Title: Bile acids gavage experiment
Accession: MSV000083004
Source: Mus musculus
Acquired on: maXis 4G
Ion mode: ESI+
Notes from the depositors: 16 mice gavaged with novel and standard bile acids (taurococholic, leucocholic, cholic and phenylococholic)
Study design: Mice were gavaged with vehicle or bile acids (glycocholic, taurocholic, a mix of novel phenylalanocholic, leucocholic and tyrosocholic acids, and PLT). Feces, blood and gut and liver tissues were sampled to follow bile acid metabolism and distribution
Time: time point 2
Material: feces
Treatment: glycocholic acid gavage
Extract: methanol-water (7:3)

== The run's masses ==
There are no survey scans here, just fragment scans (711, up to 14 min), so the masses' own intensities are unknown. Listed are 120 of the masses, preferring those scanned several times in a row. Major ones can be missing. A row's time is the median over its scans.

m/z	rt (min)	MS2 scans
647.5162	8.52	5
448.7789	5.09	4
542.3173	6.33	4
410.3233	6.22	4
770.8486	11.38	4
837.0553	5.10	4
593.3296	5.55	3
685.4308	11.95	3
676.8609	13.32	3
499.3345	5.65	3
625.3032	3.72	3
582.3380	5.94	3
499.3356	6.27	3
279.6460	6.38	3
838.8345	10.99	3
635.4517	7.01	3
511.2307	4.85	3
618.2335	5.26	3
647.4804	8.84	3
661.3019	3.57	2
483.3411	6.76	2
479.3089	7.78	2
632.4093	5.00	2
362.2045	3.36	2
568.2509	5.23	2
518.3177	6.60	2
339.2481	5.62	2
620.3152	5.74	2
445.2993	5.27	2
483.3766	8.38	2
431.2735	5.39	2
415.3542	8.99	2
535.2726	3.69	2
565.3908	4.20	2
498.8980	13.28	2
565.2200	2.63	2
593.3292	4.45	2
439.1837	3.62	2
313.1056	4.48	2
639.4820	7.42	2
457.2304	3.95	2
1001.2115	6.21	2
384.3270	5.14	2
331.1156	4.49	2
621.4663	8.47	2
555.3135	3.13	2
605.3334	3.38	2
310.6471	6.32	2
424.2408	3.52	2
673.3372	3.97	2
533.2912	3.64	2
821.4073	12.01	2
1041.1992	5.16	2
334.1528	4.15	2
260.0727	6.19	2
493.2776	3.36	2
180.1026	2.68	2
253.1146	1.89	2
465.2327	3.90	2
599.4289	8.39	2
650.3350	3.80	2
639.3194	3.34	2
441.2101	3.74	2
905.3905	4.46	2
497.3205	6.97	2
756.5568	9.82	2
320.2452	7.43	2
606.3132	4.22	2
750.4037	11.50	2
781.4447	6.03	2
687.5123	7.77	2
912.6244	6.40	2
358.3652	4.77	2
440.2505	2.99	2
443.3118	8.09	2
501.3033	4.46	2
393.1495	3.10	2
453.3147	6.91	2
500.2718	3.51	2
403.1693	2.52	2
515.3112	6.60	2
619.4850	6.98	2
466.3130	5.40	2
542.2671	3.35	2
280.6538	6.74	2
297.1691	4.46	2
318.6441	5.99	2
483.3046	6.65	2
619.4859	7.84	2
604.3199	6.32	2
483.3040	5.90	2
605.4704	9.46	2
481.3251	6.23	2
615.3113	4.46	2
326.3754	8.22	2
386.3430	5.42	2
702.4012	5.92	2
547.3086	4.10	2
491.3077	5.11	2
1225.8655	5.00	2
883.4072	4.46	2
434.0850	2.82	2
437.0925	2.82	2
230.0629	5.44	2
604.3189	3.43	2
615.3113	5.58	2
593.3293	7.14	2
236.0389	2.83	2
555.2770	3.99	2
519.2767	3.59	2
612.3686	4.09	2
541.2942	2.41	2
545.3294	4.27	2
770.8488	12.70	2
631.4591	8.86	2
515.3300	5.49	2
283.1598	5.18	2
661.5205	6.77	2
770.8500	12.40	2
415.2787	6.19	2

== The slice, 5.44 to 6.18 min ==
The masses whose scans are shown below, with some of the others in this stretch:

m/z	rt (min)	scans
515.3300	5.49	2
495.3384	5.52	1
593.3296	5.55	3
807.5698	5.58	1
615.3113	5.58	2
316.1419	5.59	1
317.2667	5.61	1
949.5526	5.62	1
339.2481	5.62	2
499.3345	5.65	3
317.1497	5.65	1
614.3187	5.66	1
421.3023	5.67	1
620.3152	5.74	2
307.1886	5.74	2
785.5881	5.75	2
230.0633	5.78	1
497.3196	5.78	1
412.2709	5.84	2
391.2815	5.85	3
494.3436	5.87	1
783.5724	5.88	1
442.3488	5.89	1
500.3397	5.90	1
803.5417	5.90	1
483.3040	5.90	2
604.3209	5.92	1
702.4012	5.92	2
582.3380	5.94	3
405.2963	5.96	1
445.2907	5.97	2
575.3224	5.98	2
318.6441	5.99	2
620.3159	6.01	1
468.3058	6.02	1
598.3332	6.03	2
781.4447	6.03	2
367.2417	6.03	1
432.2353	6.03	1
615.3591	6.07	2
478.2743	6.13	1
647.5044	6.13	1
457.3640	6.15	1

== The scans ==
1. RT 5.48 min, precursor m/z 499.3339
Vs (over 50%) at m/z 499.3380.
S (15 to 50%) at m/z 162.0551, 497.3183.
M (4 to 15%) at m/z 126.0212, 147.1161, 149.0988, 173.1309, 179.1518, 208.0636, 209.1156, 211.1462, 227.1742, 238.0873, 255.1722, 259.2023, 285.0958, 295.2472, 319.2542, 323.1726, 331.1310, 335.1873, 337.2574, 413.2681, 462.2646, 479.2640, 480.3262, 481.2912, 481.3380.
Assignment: Tentative composition C24H52O8P+. This spectrum alone may not be enough to confirm it.

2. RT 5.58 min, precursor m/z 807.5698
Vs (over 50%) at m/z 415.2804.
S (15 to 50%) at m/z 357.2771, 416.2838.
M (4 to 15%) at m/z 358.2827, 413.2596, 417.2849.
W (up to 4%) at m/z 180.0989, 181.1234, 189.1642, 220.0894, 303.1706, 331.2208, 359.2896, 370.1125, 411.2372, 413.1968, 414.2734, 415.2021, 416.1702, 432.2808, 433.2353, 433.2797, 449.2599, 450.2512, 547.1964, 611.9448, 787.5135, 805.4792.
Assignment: Ion formula C48H80NaO8+; adduct and structure open. Confidence 1.00. Class: Steroids and steroid derivatives.
Fragment ions:
415.2804 C24H40NaO4+

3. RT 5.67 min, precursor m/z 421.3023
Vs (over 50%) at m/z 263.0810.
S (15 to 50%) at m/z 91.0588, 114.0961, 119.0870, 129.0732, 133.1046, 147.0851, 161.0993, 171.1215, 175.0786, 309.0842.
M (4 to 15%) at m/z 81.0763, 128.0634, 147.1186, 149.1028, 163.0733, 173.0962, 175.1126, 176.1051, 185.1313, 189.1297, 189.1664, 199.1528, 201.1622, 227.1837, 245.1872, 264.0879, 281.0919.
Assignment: Small ions: 119.0870 C9H11+.

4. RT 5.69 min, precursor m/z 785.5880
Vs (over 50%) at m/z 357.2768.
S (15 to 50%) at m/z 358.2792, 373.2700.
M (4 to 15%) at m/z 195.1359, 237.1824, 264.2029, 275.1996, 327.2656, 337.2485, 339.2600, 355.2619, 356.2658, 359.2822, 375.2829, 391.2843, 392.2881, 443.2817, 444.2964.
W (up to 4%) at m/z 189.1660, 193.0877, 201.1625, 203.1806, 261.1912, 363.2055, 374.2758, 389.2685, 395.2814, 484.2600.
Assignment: Ion formula C48H81O8+; adduct and structure open. Confidence 0.99. Class: Steroids and steroid derivatives.
Fragment ions:
275.1996 C18H27O2+
355.2619 C24H35O2+
357.2768 C24H37O2+
391.2843 C24H39O4+
443.2817 C27H39O5+

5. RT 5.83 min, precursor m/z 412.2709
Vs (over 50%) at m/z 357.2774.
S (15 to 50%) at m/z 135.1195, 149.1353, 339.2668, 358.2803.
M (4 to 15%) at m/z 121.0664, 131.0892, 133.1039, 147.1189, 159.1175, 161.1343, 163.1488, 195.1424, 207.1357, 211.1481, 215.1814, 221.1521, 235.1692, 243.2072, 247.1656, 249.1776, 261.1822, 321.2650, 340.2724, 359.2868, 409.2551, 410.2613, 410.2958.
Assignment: Small ions: 163.1488 C12H19+, 159.1175 C12H15+.

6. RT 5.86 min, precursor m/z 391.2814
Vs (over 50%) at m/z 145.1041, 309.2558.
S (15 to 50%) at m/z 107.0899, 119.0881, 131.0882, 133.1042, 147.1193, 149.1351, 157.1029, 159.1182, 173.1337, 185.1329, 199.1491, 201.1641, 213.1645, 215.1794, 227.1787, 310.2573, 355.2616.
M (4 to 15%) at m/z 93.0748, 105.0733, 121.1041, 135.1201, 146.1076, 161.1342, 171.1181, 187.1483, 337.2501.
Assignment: Level 2: 12-Ketolithocholic acid | C24H38O4 | [M+H]+ | CC(CCC(=O)O)C1CCC2C3CCC4CC(O)CCC4(C)C3CC(=O)C12C. Class: Lipids and lipid-like molecules > Steroids and steroid derivatives.
Fragment ions:
159.1182 C12H15+
171.1181 C13H15+
173.1337 C13H17+
185.1329 C14H17+
187.1483 C14H19+
199.1491 C15H19+
201.1641 C15H21+
213.1645 C16H21+
215.1794 C16H23+
227.1787 C17H23+
309.2558 C23H33+
355.2616 C24H35O2+ (2 H2O lost)

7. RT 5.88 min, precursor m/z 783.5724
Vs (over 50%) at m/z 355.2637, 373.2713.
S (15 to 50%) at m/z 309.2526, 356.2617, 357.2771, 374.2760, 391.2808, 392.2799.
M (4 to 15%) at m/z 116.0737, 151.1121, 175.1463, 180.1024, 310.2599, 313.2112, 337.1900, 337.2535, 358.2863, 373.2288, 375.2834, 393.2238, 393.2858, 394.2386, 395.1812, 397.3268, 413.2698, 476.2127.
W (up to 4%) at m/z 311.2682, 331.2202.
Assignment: Tentative composition C48H79O8+. This spectrum alone may not be enough to confirm it.

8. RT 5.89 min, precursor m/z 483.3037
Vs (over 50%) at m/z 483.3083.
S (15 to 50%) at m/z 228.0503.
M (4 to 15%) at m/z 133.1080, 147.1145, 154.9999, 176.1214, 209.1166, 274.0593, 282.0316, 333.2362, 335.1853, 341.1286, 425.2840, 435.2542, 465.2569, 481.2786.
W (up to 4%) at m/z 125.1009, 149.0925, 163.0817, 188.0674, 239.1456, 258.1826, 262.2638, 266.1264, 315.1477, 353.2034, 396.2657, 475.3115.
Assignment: Tentative composition C28H44NaO5+. This ion alone may not settle the call.

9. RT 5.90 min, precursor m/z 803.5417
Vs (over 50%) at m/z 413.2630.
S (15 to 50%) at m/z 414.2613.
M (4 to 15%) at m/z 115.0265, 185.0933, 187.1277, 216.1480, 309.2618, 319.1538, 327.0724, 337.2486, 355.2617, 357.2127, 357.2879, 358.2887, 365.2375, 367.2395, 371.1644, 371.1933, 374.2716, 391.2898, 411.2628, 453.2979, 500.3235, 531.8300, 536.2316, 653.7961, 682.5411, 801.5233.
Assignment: Comes out with scan 6, and the two masses fit one molecule, C24H38O4, as [M+H]+ there and [2M+Na]+ here. The ion is then C48H76NaO8+.

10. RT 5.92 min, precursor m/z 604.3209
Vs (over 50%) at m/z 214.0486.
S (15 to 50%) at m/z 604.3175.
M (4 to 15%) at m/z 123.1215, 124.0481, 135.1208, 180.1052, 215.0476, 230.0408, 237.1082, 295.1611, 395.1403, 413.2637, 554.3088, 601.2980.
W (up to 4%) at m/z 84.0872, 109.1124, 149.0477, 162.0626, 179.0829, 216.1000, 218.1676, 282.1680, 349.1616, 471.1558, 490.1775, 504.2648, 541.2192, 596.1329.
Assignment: Likely formula C34H47NO7 ([M+Na]+, ion C34H47NNaO7+). Confidence 0.89. Class: Steroids and steroid derivatives. This ion alone may not settle the call.
Fragment ions:
215.0476 C14H8NaO+
413.2637 C24H38NaO4+

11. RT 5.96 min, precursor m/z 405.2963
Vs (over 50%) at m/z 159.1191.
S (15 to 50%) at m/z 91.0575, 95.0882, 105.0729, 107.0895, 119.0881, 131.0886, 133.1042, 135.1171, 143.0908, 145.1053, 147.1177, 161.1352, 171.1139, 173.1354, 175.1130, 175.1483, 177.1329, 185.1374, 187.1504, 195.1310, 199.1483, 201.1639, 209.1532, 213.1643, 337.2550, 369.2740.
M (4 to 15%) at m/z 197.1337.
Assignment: Ion formula C25H41O4+; adduct and structure open. Some main peaks are unassigned, so the spectrum may be mixed.

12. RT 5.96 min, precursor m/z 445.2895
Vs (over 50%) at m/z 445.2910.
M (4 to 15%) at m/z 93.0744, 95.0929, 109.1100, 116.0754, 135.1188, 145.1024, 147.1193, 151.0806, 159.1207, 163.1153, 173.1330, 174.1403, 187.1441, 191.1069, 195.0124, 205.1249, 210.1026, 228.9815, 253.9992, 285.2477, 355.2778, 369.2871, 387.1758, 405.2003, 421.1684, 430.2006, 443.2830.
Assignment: Tentative composition C25H42NaO5+. This ion alone may not settle the call.

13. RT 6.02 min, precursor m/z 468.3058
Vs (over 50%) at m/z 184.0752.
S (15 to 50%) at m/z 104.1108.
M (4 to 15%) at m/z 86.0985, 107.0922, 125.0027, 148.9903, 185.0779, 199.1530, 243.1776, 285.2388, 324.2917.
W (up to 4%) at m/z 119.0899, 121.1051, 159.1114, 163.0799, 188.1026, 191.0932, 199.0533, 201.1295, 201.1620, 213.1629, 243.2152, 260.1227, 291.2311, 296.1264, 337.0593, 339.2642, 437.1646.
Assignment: Ion formula C22H47NO7P+; adduct and structure open. Confidence 1.00. Class: Glycerophospholipids.
Fragment ions:
184.0752 C12H10NO+
324.2917 C20H38NO2+

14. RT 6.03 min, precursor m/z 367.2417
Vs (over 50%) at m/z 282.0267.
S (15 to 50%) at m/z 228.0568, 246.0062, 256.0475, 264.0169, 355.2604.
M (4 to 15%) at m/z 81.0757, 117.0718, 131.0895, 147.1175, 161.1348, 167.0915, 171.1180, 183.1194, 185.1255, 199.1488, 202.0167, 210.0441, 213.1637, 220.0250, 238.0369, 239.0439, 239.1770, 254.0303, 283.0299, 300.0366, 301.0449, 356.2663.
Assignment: Small ions: 171.1180 C13H15+, 147.1175 C11H15+.

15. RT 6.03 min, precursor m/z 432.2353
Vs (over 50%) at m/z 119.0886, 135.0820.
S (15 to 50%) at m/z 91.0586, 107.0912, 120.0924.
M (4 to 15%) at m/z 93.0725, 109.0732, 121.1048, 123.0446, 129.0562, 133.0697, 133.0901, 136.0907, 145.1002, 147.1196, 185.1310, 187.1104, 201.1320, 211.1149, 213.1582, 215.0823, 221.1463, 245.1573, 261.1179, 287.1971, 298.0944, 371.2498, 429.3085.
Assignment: Tentative composition C24H34NO6+. This scan alone may not settle the call. Some main peaks are unassigned, so the spectrum may be mixed.

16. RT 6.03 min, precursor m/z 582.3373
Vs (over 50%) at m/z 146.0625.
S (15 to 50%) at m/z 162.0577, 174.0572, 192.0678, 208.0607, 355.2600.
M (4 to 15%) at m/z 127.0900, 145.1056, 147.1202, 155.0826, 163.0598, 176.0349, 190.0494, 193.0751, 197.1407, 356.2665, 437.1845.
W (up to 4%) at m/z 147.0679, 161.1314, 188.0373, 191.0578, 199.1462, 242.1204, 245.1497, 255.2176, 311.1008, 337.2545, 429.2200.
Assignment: Elutes with scan 10, and together they fit one molecule, C34H47NO7, as [M+Na]+ there and [M+H]+ here. The ion is then C34H48NO7+.

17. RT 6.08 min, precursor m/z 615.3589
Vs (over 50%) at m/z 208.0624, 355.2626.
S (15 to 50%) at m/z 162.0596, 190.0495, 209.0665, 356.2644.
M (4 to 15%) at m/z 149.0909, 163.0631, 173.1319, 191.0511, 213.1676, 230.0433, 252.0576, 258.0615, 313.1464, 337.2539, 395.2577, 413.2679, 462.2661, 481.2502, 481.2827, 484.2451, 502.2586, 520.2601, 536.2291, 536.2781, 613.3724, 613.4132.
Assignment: Unknown.

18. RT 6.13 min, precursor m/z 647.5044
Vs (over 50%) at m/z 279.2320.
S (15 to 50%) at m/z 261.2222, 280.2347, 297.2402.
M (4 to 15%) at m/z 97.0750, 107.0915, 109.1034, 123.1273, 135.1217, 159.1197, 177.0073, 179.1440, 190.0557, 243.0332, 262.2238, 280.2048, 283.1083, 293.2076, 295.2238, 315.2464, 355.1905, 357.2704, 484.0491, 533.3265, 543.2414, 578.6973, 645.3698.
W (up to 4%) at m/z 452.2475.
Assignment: Tentative composition C36H71O9+. This scan alone may not settle the call. Confidence 0.85.
Chance of each structure for C36H70O9 [M+H]+:
O=C(O)CCCCCCCC(O)C(O)CCCCCCCCOC(=O)CCCCCCCC(O)C(O)CCCCCCCCO: 15%
none of these: 85%
Fragment ions:
179.1440 C12H19O+
261.2222 C18H29O+
279.2320 C18H31O2+

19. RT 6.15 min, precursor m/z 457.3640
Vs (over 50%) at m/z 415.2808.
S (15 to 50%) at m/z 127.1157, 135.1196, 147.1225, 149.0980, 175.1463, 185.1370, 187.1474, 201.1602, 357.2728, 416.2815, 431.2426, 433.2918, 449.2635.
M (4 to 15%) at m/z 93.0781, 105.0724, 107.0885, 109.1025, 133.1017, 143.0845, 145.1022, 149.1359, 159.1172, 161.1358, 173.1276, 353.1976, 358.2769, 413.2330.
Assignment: Ion formula C30H49O3+; adduct and structure open. Some main peaks are unassigned, so the spectrum may be mixed.

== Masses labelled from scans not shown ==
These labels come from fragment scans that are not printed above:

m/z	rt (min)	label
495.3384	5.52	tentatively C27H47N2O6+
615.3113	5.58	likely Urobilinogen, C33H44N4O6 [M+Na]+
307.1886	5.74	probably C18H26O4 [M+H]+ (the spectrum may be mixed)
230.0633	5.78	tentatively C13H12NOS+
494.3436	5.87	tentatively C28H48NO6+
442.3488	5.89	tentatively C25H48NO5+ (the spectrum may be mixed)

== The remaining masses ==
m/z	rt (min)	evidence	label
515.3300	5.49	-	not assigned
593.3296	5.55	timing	probably [M+H]+ of the molecule that gives 615.3113 (likely Urobilinogen)
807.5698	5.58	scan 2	C48H80NaO8+
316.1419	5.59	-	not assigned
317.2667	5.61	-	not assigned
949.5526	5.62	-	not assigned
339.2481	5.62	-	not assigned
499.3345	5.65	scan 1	tentatively C24H52O8P+
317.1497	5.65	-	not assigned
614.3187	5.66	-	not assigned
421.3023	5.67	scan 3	not assigned
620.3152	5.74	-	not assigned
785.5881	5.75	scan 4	C48H81O8+
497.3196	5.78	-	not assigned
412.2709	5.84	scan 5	not assigned
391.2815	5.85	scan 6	putatively 12-Ketolithocholic acid, C24H38O4 [M+H]+
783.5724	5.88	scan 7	tentatively C48H79O8+
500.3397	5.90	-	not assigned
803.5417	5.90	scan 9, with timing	probably [2M+Na]+ of the molecule that gives 391.2815 (putatively 12-Ketolithocholic acid)
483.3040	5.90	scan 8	tentatively C28H44NaO5+
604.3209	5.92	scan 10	probably C34H47NO7 [M+Na]+
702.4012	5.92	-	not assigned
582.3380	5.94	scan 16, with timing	probably [M+H]+ of the molecule that gives 604.3209 (C34H47NO7)
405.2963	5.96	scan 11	probably C25H41O4+ (the spectrum may be mixed)
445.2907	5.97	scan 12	tentatively C25H42NaO5+
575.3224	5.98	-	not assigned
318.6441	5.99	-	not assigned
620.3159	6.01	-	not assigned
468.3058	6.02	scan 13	C22H47NO7P+
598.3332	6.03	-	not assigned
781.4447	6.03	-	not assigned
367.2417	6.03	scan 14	not assigned
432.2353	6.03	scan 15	tentatively C24H34NO6+ (the spectrum may be mixed)
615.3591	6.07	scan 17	not assigned
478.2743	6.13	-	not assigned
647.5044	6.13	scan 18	tentatively C36H71O9+
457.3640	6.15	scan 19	probably C30H49O3+ (the spectrum may be mixed)

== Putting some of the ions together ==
- At 5.58 min, 2 masses probably come from one molecule, likely Urobilinogen (C33H44N4O6): 615.3113 [M+Na]+ and 593.3296 [M+H]+.
- At 5.85 min, 2 masses probably come from one molecule, putatively 12-Ketolithocholic acid (C24H38O4): 391.2815 [M+H]+ and 803.5417 [2M+Na]+.
- At 5.92 min, 2 masses probably come from one molecule, C34H47NO7: 604.3209 [M+Na]+ and 582.3380 [M+H]+.